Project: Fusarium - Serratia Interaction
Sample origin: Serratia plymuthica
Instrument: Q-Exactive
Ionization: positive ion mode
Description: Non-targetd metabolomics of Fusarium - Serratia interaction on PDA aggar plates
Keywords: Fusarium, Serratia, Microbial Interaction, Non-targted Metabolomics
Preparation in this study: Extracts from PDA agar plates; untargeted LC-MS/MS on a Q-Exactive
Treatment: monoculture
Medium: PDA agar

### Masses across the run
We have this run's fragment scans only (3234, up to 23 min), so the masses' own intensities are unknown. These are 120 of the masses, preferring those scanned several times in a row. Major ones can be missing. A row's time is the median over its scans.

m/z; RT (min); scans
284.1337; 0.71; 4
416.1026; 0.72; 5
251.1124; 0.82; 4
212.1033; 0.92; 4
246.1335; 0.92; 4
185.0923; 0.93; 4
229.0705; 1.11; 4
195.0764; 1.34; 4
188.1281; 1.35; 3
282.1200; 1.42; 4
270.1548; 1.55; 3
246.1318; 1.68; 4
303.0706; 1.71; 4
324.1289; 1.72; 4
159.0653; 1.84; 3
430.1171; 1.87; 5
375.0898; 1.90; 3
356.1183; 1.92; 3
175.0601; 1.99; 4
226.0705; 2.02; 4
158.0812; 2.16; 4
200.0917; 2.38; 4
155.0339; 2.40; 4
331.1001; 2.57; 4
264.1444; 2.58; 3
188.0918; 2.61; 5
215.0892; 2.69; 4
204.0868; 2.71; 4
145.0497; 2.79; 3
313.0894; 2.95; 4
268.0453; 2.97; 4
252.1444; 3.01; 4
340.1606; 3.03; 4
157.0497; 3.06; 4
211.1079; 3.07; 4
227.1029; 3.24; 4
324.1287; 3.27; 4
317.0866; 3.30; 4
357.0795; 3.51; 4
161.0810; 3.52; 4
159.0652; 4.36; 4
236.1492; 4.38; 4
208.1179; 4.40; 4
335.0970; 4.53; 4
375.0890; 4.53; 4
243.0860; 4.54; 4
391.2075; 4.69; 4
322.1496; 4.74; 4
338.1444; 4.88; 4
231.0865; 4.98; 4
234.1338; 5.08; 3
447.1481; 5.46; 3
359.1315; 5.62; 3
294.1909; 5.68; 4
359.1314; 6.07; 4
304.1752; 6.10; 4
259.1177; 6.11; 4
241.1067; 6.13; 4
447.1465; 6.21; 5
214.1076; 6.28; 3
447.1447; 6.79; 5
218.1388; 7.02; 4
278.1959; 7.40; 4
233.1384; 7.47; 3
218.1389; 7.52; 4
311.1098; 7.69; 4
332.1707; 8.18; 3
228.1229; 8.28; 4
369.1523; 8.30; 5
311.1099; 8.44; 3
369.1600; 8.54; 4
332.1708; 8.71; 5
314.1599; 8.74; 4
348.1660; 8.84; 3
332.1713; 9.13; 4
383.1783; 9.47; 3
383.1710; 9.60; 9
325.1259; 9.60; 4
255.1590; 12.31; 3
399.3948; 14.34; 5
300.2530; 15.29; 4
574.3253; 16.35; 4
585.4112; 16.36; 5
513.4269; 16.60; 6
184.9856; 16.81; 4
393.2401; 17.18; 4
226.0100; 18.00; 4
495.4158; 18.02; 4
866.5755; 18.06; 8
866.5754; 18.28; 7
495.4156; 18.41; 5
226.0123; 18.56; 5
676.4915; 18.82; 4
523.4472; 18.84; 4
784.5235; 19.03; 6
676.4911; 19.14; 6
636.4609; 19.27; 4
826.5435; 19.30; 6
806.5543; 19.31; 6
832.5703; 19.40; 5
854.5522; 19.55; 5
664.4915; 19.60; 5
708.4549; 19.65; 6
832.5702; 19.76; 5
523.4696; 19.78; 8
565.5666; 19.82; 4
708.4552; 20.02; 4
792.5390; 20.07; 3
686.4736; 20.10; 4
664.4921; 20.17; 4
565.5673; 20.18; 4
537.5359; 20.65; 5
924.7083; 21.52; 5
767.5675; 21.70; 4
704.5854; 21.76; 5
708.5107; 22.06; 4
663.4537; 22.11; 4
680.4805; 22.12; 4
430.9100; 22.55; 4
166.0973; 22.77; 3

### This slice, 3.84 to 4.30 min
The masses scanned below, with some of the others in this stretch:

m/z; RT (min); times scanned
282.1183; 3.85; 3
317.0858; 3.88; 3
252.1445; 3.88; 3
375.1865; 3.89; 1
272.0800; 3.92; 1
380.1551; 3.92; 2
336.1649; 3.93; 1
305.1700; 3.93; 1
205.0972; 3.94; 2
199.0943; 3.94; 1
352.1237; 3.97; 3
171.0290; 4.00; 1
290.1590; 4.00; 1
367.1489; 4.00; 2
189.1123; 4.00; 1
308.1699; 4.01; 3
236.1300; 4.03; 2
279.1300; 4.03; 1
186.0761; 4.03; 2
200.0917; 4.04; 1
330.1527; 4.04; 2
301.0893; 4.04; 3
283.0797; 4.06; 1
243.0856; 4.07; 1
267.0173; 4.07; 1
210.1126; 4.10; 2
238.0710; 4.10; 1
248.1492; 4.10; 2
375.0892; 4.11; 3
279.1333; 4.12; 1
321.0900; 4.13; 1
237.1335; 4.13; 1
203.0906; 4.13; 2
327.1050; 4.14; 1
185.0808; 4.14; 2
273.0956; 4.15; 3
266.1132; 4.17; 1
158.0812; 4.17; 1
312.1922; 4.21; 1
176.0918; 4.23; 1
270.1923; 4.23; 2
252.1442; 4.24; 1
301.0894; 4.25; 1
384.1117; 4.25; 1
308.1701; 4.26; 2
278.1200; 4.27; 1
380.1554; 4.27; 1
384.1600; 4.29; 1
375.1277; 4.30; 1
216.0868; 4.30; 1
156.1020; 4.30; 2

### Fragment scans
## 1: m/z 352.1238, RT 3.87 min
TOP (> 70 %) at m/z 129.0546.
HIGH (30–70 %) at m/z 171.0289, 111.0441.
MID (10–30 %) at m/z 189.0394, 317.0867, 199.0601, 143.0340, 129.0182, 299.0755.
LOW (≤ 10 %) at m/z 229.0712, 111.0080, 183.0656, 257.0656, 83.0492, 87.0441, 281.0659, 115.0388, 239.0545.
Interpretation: Ion formula C13H22NO10+; adduct and structure open.
Peaks:
- m/z 83.0492 C5H7O+
- m/z 87.0441 C4H7O2+
- m/z 111.0080 C5H3O3+
- m/z 111.0441 C6H7O2+
- m/z 115.0388 C5H7O3+
- m/z 129.0182 C5H5O4+
- m/z 129.0546 C6H9O3+
- m/z 143.0340 C6H7O4+
- m/z 171.0289 C7H7O5+
- m/z 183.0656 C9H11O4+
- m/z 189.0394 C7H9O6+
- m/z 199.0601 C9H11O5+
- m/z 229.0712 C10H13O6+
- m/z 239.0545 C11H11O6+
- m/z 257.0656 C11H13O7+
- m/z 281.0659 C13H13O7+
- m/z 299.0755 C13H15O8+ (2 H2O + NH3 lost)
- m/z 317.0867 C13H17O9+ (H2O + NH3 lost)

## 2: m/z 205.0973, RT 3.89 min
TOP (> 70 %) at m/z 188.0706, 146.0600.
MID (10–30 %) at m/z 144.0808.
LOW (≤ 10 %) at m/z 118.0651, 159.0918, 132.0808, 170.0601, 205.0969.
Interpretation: Level 2: Tryptophan | C11H12N2O2 | [M+H]+ | NC(Cc1c[nH]c2ccccc12)C(=O)O The isomer O=C(O)CNCc1c[nH]c2ccccc12 fits about as well. Compound class: Indoles and derivatives.
Peaks:
- m/z 118.0651 C8H8N+ (C3H5NO2 lost)
- m/z 132.0808 C9H10N+ (C2H3NO2 lost)
- m/z 144.0808 C10H10N+ (CH3NO2 lost)
- m/z 146.0600 C9H8NO+ (C2H5NO lost)
- m/z 159.0918 C10H11N2+ (CH2O2 lost)
- m/z 170.0601 C11H8NO+ (H2O + NH3 lost)
- m/z 188.0706 C11H10NO2+ (NH3 lost)
- m/z 205.0969 C11H13N2O2+ precursor

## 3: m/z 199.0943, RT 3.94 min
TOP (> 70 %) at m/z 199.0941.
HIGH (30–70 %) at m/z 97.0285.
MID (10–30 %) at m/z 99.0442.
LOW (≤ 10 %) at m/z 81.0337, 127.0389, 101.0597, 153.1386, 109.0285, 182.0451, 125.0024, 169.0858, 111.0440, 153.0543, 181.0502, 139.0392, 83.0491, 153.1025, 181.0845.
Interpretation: Fragments with one fitting formula: 139.0392 C7H7O3+. Tentative formulas, best first: C8H16NaO4+, score 0.16.

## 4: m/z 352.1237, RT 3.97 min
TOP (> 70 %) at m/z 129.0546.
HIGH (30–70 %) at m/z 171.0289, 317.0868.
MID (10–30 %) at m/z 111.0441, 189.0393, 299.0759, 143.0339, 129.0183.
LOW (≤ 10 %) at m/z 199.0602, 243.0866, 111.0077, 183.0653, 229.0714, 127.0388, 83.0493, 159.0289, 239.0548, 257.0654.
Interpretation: Ion formula C13H22NO10+; adduct and structure open.
Peaks:
- m/z 83.0493 C5H7O+
- m/z 111.0077 C5H3O3+
- m/z 111.0441 C6H7O2+
- m/z 127.0388 C6H7O3+
- m/z 129.0183 C5H5O4+
- m/z 129.0546 C6H9O3+
- m/z 143.0339 C6H7O4+
- m/z 171.0289 C7H7O5+
- m/z 183.0653 C9H11O4+
- m/z 189.0393 C7H9O6+
- m/z 199.0602 C9H11O5+
- m/z 229.0714 C10H13O6+
- m/z 243.0866 C11H15O6+
- m/z 299.0759 C13H15O8+ (2 H2O + NH3 lost)
- m/z 317.0868 C13H17O9+ (H2O + NH3 lost)

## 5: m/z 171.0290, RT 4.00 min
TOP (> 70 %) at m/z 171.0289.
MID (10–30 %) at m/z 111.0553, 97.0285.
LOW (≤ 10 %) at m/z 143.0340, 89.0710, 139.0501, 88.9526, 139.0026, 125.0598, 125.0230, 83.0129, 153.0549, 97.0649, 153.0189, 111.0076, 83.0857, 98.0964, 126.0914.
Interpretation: Ion C7H7O5+, likely [M+H]+ of C7H6O5; structure open.

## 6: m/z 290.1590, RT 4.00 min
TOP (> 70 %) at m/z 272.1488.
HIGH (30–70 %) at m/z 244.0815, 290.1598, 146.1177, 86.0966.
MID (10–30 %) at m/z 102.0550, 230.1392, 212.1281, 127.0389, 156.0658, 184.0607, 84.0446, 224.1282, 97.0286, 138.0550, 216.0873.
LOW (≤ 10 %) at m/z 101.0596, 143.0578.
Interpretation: Tentative composition C13H24NO6+.
Peaks:
- m/z 84.0446 C4H6NO+
- m/z 86.0966 C5H12N+
- m/z 97.0286 C5H5O2+
- m/z 101.0596 C5H9O2+
- m/z 102.0550 C4H8NO2+
- m/z 127.0389 C6H7O3+
- m/z 138.0550 C7H8NO2+
- m/z 146.1177 C7H16NO2+
- m/z 156.0658 C7H10NO3+
- m/z 212.1281 C11H18NO3+ (C2H6O3 lost)
- m/z 216.0873 C9H14NO5+ (C4H10O lost)
- m/z 224.1282 C12H18NO3+
- m/z 230.1392 C11H20NO4+ (C2H4O2 lost)
- m/z 272.1488 C13H22NO5+ (H2O lost)
- m/z 290.1598 C13H24NO6+ precursor

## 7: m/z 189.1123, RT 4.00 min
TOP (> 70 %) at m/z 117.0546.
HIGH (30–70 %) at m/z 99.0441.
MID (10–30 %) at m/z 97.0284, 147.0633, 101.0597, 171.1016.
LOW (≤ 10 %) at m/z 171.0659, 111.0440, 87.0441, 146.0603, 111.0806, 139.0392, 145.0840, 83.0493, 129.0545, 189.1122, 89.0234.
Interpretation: Ion formula C9H17O4+; adduct and structure open.
Peaks:
- m/z 97.0284 C5H5O2+
- m/z 99.0441 C5H7O2+ (C4H10O2 lost)
- m/z 101.0597 C5H9O2+ (C4H8O2 lost)
- m/z 117.0546 C5H9O3+ (C4H8O lost)
- m/z 171.1016 C9H15O3+ (H2O lost)
- m/z 189.1122 C9H17O4+ precursor

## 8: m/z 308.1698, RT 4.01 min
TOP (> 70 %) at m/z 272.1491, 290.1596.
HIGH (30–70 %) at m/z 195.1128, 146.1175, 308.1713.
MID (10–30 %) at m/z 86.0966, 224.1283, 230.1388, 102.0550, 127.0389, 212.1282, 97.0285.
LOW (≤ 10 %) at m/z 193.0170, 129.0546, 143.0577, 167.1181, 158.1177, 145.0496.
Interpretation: Ion C13H26NO7+, likely [M+H]+ of C13H25NO7; structure open.
Peaks:
- m/z 86.0966 C5H12N+
- m/z 97.0285 C5H5O2+
- m/z 102.0550 C4H8NO2+
- m/z 127.0389 C6H7O3+
- m/z 129.0546 C6H9O3+
- m/z 145.0496 C6H9O4+
- m/z 146.1175 C7H16NO2+
- m/z 158.1177 C8H16NO2+
- m/z 212.1282 C11H18NO3+
- m/z 224.1283 C12H18NO3+
- m/z 230.1388 C11H20NO4+ (C2H6O3 lost)
- m/z 272.1491 C13H22NO5+ (2 H2O lost)
- m/z 290.1596 C13H24NO6+ (H2O lost)
- m/z 308.1713 C13H26NO7+ precursor

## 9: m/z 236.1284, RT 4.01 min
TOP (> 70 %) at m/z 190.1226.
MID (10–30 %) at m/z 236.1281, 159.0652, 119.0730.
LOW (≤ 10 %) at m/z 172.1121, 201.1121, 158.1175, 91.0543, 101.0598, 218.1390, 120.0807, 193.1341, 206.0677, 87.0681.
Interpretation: Ion C13H18NO3+, likely [M+H]+ of C13H17NO3; structure open. Class: Carboxylic acids and derivatives.
Candidates for C13H17NO3 [M+H]+, with the chance of each:
- CC(=O)C(C)NC(Cc1ccccc1)C(=O)O (in silico) 19%
- not listed 81%
Peaks:
- m/z 119.0730 C8H9N+•
- m/z 172.1121 C12H14N+ (CH2O2 + H2O lost)
- m/z 190.1226 C12H16NO+ (CH2O2 lost)
- m/z 236.1281 C13H18NO3+ precursor

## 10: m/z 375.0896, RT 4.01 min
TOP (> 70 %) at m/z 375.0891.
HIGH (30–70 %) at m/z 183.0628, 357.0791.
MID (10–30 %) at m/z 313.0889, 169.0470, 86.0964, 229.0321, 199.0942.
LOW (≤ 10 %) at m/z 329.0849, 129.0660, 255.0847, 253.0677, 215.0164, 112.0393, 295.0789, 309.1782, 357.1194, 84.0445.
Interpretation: Precursor loses H2O to 357.0791, CH2O2 to 329.0849, C6H10O4 to 229.0321. Fragments with one fitting formula: 129.0660 C5H9N2O2+, 112.0393 C5H6NO2+, 86.0964 C5H12N+, 84.0445 C4H6NO+. Tentative formulas, best first: C11H15N6O9+, score 0.32.

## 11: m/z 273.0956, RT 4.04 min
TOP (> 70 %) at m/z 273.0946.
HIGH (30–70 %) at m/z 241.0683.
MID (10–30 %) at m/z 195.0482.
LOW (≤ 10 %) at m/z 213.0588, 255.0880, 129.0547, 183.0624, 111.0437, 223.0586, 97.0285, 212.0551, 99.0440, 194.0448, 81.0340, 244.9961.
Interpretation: Precursor loses CH4O to 241.0683, C6H6 to 195.0482. Fragments with one fitting formula: 129.0547 C6H9O3+. Tentative formulas, best first: C10H18NaO7+, score 0.23.

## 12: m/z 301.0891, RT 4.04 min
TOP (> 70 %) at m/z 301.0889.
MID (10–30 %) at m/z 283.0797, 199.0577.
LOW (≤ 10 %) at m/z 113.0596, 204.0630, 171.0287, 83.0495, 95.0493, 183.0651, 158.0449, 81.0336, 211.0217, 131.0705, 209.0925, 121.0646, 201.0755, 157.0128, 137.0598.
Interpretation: Precursor loses H2O to 283.0797. Fragments with one fitting formula: 131.0705 C6H11O3+, 95.0493 C6H7O+, 83.0495 C5H7O+, 81.0336 C5H5O+.

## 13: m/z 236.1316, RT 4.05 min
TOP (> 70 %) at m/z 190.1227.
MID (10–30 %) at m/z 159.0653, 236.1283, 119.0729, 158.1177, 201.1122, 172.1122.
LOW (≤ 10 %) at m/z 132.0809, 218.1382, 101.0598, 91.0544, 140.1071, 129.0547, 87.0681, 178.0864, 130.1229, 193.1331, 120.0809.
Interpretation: Fragments with one fitting formula: 158.1177 C8H16NO2+.

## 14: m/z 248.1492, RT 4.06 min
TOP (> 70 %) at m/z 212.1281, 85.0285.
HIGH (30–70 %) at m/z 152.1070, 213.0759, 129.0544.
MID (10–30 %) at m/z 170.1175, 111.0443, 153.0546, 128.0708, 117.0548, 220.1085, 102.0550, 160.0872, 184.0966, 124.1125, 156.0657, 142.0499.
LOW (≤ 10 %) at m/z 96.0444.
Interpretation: Ion C11H22NO5+, likely [M+H]+ of C11H21NO5; structure open.
Peaks:
- m/z 85.0285 C4H5O2+
- m/z 96.0444 C5H6NO+
- m/z 102.0550 C4H8NO2+
- m/z 111.0443 C6H7O2+
- m/z 117.0548 C5H9O3+
- m/z 124.1125 C8H14N+
- m/z 128.0708 C6H10NO2+
- m/z 129.0544 C6H9O3+
- m/z 152.1070 C9H14NO+
- m/z 153.0546 C8H9O3+
- m/z 170.1175 C9H16NO2+ (C2H6O3 lost)
- m/z 184.0966 C9H14NO3+
- m/z 212.1281 C11H18NO3+ (2 H2O lost)

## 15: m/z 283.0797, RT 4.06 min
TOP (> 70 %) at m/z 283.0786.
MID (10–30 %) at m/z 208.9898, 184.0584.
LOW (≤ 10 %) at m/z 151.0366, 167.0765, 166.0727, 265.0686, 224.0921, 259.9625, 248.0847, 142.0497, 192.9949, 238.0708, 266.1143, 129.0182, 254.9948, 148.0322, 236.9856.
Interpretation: Tentative composition C11H16NaO7+. Another ion of the same compound would help confirm this.

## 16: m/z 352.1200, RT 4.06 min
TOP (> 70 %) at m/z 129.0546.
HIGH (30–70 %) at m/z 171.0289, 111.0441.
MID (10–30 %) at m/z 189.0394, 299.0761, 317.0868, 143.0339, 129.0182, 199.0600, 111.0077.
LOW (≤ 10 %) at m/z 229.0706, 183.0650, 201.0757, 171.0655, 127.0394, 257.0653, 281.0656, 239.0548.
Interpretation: Fragments with one fitting formula: 127.0394 C6H7O3+, 111.0441 C6H7O2+, 111.0077 C5H3O3+. Tentative formulas, best first: C11H23NNaO10+, score 0.09.

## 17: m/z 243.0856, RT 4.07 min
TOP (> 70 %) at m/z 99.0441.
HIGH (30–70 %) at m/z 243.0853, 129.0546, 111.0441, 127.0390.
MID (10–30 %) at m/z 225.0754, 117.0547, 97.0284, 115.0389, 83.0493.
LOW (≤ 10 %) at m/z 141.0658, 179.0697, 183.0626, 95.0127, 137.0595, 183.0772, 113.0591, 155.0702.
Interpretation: Tentative composition C11H15O6+.
Peaks:
- m/z 83.0493 C5H7O+
- m/z 95.0127 C5H3O2+
- m/z 97.0284 C5H5O2+
- m/z 99.0441 C5H7O2+
- m/z 111.0441 C6H7O2+
- m/z 113.0591 C6H9O2+
- m/z 115.0389 C5H7O3+
- m/z 117.0547 C5H9O3+
- m/z 127.0390 C6H7O3+
- m/z 129.0546 C6H9O3+
- m/z 137.0595 C8H9O2+
- m/z 155.0702 C8H11O3+ (C3H4O3 lost)
- m/z 179.0697 C10H11O3+ (CH2O2 + H2O lost)
- m/z 225.0754 C11H13O5+ (H2O lost)
- m/z 243.0853 C11H15O6+ precursor

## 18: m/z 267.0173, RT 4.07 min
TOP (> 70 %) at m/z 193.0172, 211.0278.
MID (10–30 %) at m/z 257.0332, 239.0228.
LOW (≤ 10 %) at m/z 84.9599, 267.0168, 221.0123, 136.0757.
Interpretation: Likely metal adduct ion.

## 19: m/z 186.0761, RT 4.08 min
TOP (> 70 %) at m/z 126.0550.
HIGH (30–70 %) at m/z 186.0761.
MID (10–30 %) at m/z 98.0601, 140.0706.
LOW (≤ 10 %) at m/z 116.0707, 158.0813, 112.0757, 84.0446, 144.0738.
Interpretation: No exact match. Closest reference: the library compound, CCNC(CCCC(=O)O)C(=O)O ([M+H]+ 190.1074), shifted by -4.0313 (-H4). 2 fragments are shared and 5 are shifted. That gives C8H11NO4 ([M+H]+). Likely change: four fewer hydrogens (two more double bonds or rings). Treat the relationship as a lead only.
Peaks:
- m/z 84.0446 C4H6NO+
- m/z 98.0601 C5H8NO+ (C3H4O3 lost)
- m/z 112.0757 C6H10NO+ (C2H2O3 lost)
- m/z 116.0707 C5H10NO2+ (C3H2O2 lost)
- m/z 126.0550 C6H8NO2+ (C2H4O2 lost)
- m/z 140.0706 C7H10NO2+ (CH2O2 lost)
- m/z 186.0761 C8H12NO4+ precursor

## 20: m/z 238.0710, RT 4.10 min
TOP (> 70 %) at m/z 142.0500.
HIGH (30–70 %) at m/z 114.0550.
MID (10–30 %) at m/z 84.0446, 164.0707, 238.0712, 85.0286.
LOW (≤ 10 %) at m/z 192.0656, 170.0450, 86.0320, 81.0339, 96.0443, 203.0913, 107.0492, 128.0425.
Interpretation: Tentatively O=C(CN1C(=O)CCC1C(=O)O)c1ccco1 (C11H11NO5, [M+H]+). Class: Carboxylic acids and derivatives.
Candidates for C11H11NO5 [M+H]+, with the chance of each:
- O=C(CN1C(=O)CCC1C(=O)O)c1ccco1 68%
- not listed 32%
Peaks:
- m/z 84.0446 C4H6NO+
- m/z 85.0286 C4H5O2+
- m/z 114.0550 C5H8NO2+
- m/z 142.0500 C6H8NO3+ (C5H4O2 lost)
- m/z 164.0707 C9H10NO2+ (C2H2O3 lost)
- m/z 170.0450 C7H8NO4+ (C4H4O lost)
- m/z 192.0656 C10H10NO3+ (CH2O2 lost)
- m/z 238.0712 C11H12NO5+ precursor

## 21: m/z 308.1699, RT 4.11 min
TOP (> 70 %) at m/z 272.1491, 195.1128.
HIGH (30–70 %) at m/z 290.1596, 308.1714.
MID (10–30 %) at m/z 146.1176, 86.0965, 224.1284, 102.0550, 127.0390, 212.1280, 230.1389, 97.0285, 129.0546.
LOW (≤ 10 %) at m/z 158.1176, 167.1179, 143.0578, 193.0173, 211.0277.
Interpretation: Ion C13H26NO7+, likely [M+H]+ of C13H25NO7; structure open.
Peaks:
- m/z 86.0965 C5H12N+
- m/z 97.0285 C5H5O2+
- m/z 102.0550 C4H8NO2+
- m/z 127.0390 C6H7O3+
- m/z 129.0546 C6H9O3+
- m/z 146.1176 C7H16NO2+
- m/z 158.1176 C8H16NO2+
- m/z 212.1280 C11H18NO3+
- m/z 224.1284 C12H18NO3+
- m/z 230.1389 C11H20NO4+ (C2H6O3 lost)
- m/z 272.1491 C13H22NO5+ (2 H2O lost)
- m/z 290.1596 C13H24NO6+ (H2O lost)
- m/z 308.1714 C13H26NO7+ precursor

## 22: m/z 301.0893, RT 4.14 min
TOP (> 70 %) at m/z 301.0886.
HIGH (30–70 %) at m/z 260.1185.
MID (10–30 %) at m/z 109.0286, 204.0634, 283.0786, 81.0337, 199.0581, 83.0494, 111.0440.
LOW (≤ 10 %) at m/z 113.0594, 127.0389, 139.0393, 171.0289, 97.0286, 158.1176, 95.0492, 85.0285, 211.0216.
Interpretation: Ion C11H18NaO8+, likely [M+Na]+ of C11H18O8; structure open.
Peaks:
- m/z 81.0337 C5H5O+
- m/z 83.0494 C5H7O+
- m/z 85.0285 C4H5O2+
- m/z 95.0492 C6H7O+
- m/z 97.0286 C5H5O2+
- m/z 109.0286 C6H5O2+
- m/z 111.0440 C6H7O2+
- m/z 113.0594 C6H9O2+
- m/z 127.0389 C6H7O3+
- m/z 139.0393 C7H7O3+
- m/z 171.0289 C7H7O5+
- m/z 199.0581 C7H12NaO5+
- m/z 211.0216 C7H8NaO6+ (C4H10O2 lost)
- m/z 283.0786 C11H16NaO7+ (H2O lost)
- m/z 301.0886 C11H18NaO8+ precursor

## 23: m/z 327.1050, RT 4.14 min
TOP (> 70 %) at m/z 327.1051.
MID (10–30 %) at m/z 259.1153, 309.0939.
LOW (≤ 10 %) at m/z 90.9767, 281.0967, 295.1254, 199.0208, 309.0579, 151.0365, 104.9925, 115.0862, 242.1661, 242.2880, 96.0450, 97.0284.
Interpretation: Tentative composition C13H20NaO8+.
Peaks:
- m/z 199.0208 C6H8NaO6+
- m/z 309.0939 C13H18NaO7+ (H2O lost)
- m/z 327.1051 C13H20NaO8+ precursor

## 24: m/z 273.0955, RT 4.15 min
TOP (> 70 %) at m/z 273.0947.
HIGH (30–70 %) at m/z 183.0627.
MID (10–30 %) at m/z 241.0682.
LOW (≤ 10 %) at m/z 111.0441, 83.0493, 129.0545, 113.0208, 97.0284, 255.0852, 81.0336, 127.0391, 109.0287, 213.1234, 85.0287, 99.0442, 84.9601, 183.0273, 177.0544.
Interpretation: Precursor loses H2O to 255.0852, CH4O to 241.0682. Fragments with one fitting formula: 127.0391 C6H7O3+, 111.0441 C6H7O2+, 109.0287 C6H5O2+, 83.0493 C5H7O+, 81.0336 C5H5O+. Tentative formulas, best first: C10H18NaO7+, score 0.24.

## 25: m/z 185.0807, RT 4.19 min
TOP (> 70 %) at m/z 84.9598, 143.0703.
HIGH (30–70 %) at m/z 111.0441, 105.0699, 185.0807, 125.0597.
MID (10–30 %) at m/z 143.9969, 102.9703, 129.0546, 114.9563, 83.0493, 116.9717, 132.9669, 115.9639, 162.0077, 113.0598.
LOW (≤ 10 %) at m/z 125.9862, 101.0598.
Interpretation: Ion formula C9H13O4+; adduct and structure open.
Peaks:
- m/z 83.0493 C5H7O+
- m/z 101.0598 C5H9O2+ (C4H4O2 lost)
- m/z 105.0699 C8H9+ (CH4O4 lost)
- m/z 111.0441 C6H7O2+ (C3H6O2 lost)
- m/z 113.0598 C6H9O2+ (C3H4O2 lost)
- m/z 125.0597 C7H9O2+ (C2H4O2 lost)
- m/z 129.0546 C6H9O3+ (C3H4O lost)
- m/z 143.0703 C7H11O3+ (C2H2O lost)
- m/z 185.0807 C9H13O4+ precursor

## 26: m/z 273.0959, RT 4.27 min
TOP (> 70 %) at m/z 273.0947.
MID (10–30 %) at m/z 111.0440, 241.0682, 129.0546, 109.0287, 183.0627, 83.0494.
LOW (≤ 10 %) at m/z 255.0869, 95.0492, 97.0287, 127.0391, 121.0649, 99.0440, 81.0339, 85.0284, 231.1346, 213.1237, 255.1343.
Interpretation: Precursor loses C6H10O4 to 127.0391, C6H10O5 to 111.0440. Fragments with one fitting formula: 127.0391 C6H7O3+, 121.0649 C8H9O+, 109.0287 C6H5O2+, 97.0287 C5H5O2+, 95.0492 C6H7O+, 85.0284 C4H5O2+, 83.0494 C5H7O+, 81.0339 C5H5O+.

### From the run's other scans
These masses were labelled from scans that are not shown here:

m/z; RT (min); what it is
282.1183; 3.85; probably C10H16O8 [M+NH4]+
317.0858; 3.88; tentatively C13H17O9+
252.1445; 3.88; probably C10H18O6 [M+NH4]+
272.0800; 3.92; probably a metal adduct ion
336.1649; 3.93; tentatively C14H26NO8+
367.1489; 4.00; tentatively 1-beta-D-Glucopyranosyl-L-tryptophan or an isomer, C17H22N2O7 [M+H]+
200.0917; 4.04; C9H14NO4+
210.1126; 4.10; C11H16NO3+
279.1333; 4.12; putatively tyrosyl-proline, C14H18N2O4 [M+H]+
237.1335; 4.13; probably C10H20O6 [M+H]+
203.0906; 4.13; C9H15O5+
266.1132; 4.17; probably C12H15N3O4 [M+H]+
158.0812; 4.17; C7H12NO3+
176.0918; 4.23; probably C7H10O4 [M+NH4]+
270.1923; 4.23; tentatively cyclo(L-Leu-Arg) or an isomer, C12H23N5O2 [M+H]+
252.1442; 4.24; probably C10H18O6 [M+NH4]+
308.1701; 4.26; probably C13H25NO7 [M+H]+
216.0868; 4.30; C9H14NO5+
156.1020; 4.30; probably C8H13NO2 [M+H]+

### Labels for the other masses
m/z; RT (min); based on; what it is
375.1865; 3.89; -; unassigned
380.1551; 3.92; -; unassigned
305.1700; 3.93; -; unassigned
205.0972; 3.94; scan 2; putatively Tryptophan or an isomer, C11H12N2O2 [M+H]+
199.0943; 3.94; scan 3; unassigned
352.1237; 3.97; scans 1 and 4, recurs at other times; C13H22NO10+ (perhaps background, or a peak's tail)
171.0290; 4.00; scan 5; probably C7H6O5 [M+H]+
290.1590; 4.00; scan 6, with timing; probably [M+H-H2O]+ of the molecule that gives 308.1699 (C13H25NO7)
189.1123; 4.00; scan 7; C9H17O4+
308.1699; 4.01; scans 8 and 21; probably C13H25NO7 [M+H]+
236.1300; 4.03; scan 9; probably C13H17NO3 [M+H]+
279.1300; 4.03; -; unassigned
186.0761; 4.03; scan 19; probably C8H11NO4 [M+H]+
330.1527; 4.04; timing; probably [M+Na]+ of the molecule that gives 308.1699 (C13H25NO7)
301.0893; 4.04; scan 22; probably C11H18O8 [M+Na]+
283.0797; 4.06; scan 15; tentatively C11H16NaO7+
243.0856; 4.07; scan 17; tentatively C11H15O6+
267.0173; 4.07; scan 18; probably a metal adduct ion
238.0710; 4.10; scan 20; tentatively O=C(CN1C(=O)CCC1C(=O)O)c1ccco1, C11H11NO5 [M+H]+
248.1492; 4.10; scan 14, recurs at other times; probably C11H21NO5 [M+H]+ (perhaps background, or a peak's tail)
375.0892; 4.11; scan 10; unassigned
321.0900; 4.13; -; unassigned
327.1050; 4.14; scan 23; tentatively C13H20NaO8+
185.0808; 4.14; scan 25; C9H13O4+
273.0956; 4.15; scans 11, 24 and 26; unassigned
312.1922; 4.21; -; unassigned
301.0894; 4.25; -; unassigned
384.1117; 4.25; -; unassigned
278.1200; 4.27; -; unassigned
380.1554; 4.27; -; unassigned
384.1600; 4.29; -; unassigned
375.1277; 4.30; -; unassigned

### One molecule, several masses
- At 4.01 min, 3 masses probably come from one molecule, C13H25NO7: 308.1699 [M+H]+, 330.1527 [M+Na]+ and 290.1590 [M+H-H2O]+.